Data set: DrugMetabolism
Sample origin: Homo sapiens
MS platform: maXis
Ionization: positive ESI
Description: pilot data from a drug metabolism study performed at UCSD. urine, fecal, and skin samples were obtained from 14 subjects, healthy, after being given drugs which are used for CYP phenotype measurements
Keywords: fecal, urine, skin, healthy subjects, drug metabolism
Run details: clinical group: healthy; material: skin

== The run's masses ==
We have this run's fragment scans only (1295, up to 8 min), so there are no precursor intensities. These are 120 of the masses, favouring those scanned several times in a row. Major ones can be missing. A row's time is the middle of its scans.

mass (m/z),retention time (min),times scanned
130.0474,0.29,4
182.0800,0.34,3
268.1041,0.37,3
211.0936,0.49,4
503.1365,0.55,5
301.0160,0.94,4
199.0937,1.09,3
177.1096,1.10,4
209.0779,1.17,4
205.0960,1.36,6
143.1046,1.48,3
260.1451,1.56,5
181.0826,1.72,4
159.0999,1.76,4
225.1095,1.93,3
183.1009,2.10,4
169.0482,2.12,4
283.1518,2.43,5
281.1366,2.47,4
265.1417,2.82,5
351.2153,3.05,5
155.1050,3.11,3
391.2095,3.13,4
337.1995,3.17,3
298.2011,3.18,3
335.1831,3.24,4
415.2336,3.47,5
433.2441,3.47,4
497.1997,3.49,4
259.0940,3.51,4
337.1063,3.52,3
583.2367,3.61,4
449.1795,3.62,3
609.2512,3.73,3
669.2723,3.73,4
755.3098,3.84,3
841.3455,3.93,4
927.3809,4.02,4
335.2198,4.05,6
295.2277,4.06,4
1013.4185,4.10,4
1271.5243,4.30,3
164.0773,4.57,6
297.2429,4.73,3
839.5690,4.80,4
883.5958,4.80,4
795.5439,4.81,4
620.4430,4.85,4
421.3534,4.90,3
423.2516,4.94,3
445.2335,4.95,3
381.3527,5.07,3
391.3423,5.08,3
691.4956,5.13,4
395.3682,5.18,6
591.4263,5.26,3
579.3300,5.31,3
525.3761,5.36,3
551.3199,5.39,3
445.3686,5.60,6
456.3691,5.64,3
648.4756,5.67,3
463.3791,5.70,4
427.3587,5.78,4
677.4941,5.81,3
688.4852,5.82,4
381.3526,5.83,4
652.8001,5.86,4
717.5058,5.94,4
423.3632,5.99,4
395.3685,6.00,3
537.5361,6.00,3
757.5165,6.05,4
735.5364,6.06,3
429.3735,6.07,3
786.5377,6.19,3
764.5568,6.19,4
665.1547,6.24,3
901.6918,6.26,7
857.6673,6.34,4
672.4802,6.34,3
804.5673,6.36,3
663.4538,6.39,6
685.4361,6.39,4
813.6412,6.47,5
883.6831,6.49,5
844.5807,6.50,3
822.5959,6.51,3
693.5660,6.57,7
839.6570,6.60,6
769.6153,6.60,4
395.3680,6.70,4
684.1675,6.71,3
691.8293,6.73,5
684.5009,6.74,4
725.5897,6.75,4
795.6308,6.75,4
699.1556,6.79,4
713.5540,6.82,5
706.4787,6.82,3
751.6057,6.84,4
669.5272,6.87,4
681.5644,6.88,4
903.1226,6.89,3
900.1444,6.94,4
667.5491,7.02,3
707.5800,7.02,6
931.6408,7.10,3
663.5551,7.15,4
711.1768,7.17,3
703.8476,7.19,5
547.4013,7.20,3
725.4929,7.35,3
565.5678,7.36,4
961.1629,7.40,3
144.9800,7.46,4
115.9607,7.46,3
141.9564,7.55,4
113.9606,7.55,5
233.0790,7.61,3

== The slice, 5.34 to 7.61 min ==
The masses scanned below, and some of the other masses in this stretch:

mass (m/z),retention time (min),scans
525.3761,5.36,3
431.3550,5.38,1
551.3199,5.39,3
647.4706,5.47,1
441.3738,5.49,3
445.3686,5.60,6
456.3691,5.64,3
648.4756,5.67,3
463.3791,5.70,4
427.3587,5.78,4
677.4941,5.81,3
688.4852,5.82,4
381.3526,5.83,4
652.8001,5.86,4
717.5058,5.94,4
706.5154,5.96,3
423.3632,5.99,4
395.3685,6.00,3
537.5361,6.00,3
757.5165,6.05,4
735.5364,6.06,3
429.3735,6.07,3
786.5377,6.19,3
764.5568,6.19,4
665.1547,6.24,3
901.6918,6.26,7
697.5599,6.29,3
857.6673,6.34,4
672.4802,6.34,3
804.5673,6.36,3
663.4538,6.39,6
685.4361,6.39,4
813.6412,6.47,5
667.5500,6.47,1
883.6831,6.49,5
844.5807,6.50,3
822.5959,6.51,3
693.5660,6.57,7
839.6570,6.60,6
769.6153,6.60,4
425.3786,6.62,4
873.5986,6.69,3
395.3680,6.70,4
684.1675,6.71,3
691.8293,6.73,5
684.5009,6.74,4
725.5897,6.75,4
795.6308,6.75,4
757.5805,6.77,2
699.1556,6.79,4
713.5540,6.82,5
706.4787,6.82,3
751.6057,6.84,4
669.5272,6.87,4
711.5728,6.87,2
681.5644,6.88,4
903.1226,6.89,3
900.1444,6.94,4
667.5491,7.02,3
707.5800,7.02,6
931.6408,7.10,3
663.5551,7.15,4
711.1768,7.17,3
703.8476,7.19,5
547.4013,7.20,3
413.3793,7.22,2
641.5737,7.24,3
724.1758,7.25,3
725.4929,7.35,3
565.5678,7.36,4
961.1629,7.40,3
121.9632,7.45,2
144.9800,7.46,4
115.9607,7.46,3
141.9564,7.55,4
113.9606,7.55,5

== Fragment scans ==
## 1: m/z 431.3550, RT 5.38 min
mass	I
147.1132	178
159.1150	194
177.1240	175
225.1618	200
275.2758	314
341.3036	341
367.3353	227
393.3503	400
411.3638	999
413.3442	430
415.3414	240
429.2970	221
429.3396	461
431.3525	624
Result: Tentative composition C28H47O3+. This scan alone may not settle the call.

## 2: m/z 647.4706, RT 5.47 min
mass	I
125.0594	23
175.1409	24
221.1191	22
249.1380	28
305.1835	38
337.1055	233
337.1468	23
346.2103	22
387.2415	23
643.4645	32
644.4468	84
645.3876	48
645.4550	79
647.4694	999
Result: Formula: undetermined. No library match.

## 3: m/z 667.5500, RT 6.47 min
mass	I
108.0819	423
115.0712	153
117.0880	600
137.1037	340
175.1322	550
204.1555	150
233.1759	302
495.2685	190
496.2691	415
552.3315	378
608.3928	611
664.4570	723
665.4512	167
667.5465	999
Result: Fragments with one fitting formula: 108.0819 C7H10N+. Formula: undetermined. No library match.

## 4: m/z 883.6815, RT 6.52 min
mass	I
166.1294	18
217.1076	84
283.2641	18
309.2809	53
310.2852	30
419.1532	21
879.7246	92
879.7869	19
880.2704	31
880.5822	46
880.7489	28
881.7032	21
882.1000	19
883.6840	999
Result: Formula: undetermined. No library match.

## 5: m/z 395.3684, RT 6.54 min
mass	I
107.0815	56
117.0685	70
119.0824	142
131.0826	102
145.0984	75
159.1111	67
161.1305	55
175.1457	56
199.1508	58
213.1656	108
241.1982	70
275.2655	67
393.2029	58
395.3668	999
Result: Tentative composition C29H47+. This scan alone may not settle the call.

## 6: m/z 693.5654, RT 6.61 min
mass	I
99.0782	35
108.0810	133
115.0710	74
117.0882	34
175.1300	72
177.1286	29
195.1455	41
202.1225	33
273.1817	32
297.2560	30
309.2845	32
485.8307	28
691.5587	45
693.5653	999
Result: Fragments with one fitting formula: 108.0810 C7H10N+. Formula: undetermined. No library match.

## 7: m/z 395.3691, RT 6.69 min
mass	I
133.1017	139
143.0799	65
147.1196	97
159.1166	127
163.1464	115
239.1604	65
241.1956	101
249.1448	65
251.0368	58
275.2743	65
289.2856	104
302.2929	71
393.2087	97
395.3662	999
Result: Tentative composition C29H47+. This scan alone may not settle the call.

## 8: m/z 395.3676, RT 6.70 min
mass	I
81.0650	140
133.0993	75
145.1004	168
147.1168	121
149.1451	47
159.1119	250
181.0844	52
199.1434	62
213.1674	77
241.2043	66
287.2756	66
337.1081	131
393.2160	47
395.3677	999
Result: Tentative composition C29H47+.

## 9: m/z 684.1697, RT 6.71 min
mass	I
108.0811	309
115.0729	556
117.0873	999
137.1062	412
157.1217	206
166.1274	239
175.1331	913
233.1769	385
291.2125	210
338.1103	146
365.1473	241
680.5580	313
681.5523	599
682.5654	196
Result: Fragments with one fitting formula: 108.0811 C7H10N+. Formula: undetermined. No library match.

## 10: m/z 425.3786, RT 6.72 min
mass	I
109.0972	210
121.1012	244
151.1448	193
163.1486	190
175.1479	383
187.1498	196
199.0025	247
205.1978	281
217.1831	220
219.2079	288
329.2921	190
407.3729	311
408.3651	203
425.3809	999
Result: Tentative composition C30H49O+.

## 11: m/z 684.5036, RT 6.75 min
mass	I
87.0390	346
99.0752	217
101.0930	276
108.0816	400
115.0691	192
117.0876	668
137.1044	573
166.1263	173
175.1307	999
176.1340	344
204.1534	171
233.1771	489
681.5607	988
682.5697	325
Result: Fragments with one fitting formula: 108.0816 C7H10N+. Formula: undetermined. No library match.

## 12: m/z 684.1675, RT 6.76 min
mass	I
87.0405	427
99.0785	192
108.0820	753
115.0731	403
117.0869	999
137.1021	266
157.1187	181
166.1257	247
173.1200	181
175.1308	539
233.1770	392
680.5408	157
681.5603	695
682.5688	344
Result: Fragments with one fitting formula: 108.0820 C7H10N+. Formula: undetermined. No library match.

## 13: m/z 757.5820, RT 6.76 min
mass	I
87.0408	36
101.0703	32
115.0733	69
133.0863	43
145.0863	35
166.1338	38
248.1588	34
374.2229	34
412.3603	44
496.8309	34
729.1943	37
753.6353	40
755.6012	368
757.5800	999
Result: Fragments with one fitting formula: 101.0703 C4H9N2O+. Formula: undetermined. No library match.

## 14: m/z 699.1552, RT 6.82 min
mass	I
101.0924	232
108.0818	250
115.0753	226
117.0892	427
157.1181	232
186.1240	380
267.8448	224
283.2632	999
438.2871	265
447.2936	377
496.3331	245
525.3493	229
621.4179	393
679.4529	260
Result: Fragments with one fitting formula: 108.0818 C7H10N+. Formula: undetermined. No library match.

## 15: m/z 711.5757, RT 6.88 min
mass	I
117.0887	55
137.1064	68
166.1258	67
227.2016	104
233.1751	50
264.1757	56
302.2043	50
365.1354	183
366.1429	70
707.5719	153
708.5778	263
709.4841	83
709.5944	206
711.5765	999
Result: Tentative composition C42H79O8+. Another ion of the same compound would help confirm this.

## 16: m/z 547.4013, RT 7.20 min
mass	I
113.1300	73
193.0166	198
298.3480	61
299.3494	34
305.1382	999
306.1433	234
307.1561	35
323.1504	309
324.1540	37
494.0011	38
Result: C33H55O6+; most likely C33H54O6 as [M+H]+. No structure assigned. Class: Benzene and substituted derivatives.
Assigned peaks:
  323.1504: C17H23O6+
  305.1382: C17H21O5+
Structure candidates for C33H54O6 [M+H]+, most likely first:
  Tris(2-ethylhexyl)trimellitate, CCCCC(CC)COC(=O)c1ccc(C(=O)OCC(CC)CCCC)c(C(=O)OCC(CC)CCCC)c1 0.27
  trioctyl benzene-1,2,4-tricarboxylate, CCCCCCCCOC(=O)c1ccc(C(=O)OCCCCCCCC)c(C(=O)OCCCCCCCC)c1 0.19
  tris(6-methylheptyl) benzene-1,2,4-tricarboxylate, CC(C)CCCCCOC(=O)c1ccc(C(=O)OCCCCCC(C)C)c(C(=O)OCCCCCC(C)C)c1 0.05
  trioctan-2-yl benzene-1,2,4-tricarboxylate, CCCCCCC(C)OC(=O)c1ccc(C(=O)OC(C)CCCCCC)c(C(=O)OC(C)CCCCCC)c1 0.04
  other 0.45

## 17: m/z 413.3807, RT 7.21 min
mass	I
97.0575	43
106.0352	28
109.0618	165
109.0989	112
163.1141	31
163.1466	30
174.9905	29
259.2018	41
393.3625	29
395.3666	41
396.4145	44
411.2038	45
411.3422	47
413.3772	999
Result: Tentative composition C29H49O+. This scan alone may not settle the call.

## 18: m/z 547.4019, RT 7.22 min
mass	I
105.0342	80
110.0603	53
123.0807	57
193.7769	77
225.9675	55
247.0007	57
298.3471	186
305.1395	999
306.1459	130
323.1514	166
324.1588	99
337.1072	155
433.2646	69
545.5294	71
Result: C33H55O6+; most likely C33H54O6 as [M+H]+. No structure assigned. Class: Benzene and substituted derivatives.
Assigned peaks:
  305.1395: C17H21O5+
  123.0807: C8H11O+
  105.0342: C7H5O+

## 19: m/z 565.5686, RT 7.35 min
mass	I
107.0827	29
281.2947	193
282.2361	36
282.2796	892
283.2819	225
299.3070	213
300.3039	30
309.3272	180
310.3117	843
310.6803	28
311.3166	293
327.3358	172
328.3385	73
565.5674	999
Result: Likely N-[2-(hexadecanoylamino)ethyl]octadecanamide, CCCCCCCCCCCCCCCCCC(=O)NCCNC(=O)CCCCCCCCCCCCCCC or a close isomer (C36H72N2O2, [M+H]+).
Assigned peaks:
  565.5674: precursor
  327.3358: C20H43N2O+
  310.3117: C20H40NO+
  309.3272: C20H41N2+
  299.3070: C18H39N2O+
  282.2796: C18H36NO+
  281.2947: C18H37N2+

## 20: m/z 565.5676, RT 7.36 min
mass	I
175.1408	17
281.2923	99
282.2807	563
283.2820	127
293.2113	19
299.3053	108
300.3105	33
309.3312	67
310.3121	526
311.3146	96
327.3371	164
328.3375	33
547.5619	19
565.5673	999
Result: Likely N-[2-(hexadecanoylamino)ethyl]octadecanamide, CCCCCCCCCCCCCCCCCC(=O)NCCNC(=O)CCCCCCCCCCCCCCC or a close isomer (C36H72N2O2, [M+H]+).
Assigned peaks:
  565.5673: precursor
  327.3371: C20H43N2O+
  310.3121: C20H40NO+
  299.3053: C18H39N2O+
  282.2807: C18H36NO+
  281.2923: C18H37N2+

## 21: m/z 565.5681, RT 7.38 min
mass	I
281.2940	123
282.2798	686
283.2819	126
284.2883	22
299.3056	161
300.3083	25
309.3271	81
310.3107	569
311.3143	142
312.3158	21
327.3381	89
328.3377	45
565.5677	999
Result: Likely N-[2-(hexadecanoylamino)ethyl]octadecanamide, CCCCCCCCCCCCCCCCCC(=O)NCCNC(=O)CCCCCCCCCCCCCCC or a close isomer (C36H72N2O2, [M+H]+).
Assigned peaks:
  565.5677: precursor
  327.3381: C20H43N2O+
  310.3107: C20H40NO+
  309.3271: C20H41N2+
  299.3056: C18H39N2O+
  282.2798: C18H36NO+
  281.2940: C18H37N2+

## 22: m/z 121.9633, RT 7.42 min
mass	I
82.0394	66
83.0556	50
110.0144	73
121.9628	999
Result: Likely inorganic or metal-containing ion. This scan alone may not settle the call.

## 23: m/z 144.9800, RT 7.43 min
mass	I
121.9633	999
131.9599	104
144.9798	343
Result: Likely inorganic or metal-containing ion. This scan alone may not settle the call.

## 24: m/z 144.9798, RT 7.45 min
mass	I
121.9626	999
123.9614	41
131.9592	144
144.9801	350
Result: Likely inorganic or metal-containing ion. This scan alone may not settle the call.

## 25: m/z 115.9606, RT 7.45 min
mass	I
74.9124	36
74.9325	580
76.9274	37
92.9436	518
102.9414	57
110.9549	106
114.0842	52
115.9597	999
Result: Likely inorganic or metal-containing ion.

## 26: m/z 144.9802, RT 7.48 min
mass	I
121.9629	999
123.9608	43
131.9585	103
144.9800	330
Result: Likely inorganic or metal-containing ion. This scan alone may not settle the call.

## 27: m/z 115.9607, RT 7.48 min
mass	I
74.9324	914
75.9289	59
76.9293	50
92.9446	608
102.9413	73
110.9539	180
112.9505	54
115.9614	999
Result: Likely inorganic or metal-containing ion.

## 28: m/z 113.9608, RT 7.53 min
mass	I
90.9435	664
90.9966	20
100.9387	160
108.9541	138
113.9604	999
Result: Likely inorganic or metal-containing ion.

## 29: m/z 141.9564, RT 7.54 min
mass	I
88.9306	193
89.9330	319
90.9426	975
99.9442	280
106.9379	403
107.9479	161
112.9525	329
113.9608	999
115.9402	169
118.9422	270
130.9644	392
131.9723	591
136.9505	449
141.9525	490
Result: Likely inorganic or metal-containing ion.

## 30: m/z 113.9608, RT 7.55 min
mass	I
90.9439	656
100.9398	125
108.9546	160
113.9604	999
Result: Likely inorganic or metal-containing ion.

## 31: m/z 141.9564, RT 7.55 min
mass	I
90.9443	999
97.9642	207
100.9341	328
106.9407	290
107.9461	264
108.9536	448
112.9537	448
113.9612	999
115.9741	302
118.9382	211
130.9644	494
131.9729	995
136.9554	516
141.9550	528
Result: Likely inorganic or metal-containing ion.

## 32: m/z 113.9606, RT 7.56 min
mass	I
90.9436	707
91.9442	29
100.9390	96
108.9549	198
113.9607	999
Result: Likely inorganic or metal-containing ion.

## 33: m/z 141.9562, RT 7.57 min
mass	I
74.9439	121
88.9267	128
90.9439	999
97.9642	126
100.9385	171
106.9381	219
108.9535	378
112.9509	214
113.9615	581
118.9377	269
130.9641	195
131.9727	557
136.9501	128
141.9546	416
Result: Likely inorganic or metal-containing ion.

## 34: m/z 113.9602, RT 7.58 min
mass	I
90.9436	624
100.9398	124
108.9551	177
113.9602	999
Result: Likely inorganic or metal-containing ion.

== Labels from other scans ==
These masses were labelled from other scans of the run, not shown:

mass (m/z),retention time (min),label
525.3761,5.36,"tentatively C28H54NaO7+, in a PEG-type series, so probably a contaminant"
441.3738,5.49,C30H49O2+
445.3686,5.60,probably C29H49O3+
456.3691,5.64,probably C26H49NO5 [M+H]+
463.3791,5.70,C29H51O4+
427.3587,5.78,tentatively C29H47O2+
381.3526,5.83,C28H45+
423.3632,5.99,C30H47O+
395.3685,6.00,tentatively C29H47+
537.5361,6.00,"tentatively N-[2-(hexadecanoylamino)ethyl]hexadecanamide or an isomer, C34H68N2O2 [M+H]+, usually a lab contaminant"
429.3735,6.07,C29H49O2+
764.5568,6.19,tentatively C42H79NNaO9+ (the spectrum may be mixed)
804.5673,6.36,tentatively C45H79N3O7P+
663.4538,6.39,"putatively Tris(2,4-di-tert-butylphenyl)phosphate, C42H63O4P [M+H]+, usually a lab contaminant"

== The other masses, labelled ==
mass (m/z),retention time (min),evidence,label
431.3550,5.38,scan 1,tentatively C28H47O3+
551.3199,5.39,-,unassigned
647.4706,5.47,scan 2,unassigned
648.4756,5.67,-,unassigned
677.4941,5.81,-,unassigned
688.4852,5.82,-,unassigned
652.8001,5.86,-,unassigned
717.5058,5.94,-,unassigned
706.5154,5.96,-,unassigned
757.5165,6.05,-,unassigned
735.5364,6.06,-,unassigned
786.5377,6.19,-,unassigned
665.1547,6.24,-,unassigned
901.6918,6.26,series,"probably an ethoxylated polymer, in a series 44.026 Da apart in neutral mass"
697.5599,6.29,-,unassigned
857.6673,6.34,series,"probably an ethoxylated polymer, in a series 44.026 Da apart in neutral mass"
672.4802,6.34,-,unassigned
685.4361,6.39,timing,"probably [M+Na]+ of the molecule that gives 663.4538 (putatively Tris(2,4-di-tert-butylphenyl)phosphate), usually a lab contaminant"
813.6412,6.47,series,"probably an ethoxylated polymer, in a series 44.026 Da apart in neutral mass"
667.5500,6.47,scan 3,unassigned
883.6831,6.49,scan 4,unassigned
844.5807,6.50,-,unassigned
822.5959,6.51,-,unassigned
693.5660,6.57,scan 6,unassigned
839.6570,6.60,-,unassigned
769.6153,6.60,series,"probably an ethoxylated polymer, in a series 44.026 Da apart in neutral mass"
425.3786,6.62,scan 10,tentatively C30H49O+
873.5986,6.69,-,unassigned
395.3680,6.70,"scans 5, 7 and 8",tentatively C29H47+
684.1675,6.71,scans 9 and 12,unassigned
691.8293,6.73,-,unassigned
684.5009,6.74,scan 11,unassigned
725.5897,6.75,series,"probably an ethoxylated polymer, in a series 44.026 Da apart in neutral mass"
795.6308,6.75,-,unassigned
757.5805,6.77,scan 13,unassigned
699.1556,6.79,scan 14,unassigned
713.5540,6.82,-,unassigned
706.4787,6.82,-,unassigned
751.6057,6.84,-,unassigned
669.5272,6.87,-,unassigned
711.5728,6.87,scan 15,tentatively C42H79O8+
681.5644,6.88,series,"probably an ethoxylated polymer, in a series 44.026 Da apart in neutral mass"
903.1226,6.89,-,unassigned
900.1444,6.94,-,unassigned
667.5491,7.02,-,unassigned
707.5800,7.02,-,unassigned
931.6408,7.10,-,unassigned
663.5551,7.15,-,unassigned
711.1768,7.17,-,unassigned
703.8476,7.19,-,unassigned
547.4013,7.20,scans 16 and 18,probably C33H54O6 [M+H]+
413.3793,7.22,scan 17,tentatively C29H49O+
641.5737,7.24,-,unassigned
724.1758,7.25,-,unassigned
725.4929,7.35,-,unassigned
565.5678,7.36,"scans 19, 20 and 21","likely N-[2-(hexadecanoylamino)ethyl]octadecanamide or an isomer, C36H72N2O2 [M+H]+, usually a lab contaminant"
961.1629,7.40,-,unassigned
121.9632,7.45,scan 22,probably an inorganic or metal-containing ion
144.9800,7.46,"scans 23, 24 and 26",probably an inorganic or metal-containing ion
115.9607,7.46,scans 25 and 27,probably an inorganic or metal-containing ion
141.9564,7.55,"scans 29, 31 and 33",probably an inorganic or metal-containing ion
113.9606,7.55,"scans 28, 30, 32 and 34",probably an inorganic or metal-containing ion

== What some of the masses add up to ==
- At 6.39 min, 2 masses probably come from one molecule, putatively Tris(2,4-di-tert-butylphenyl)phosphate (C42H63O4P), usually a lab contaminant: 663.4538 [M+H]+ and 685.4361 [M+Na]+.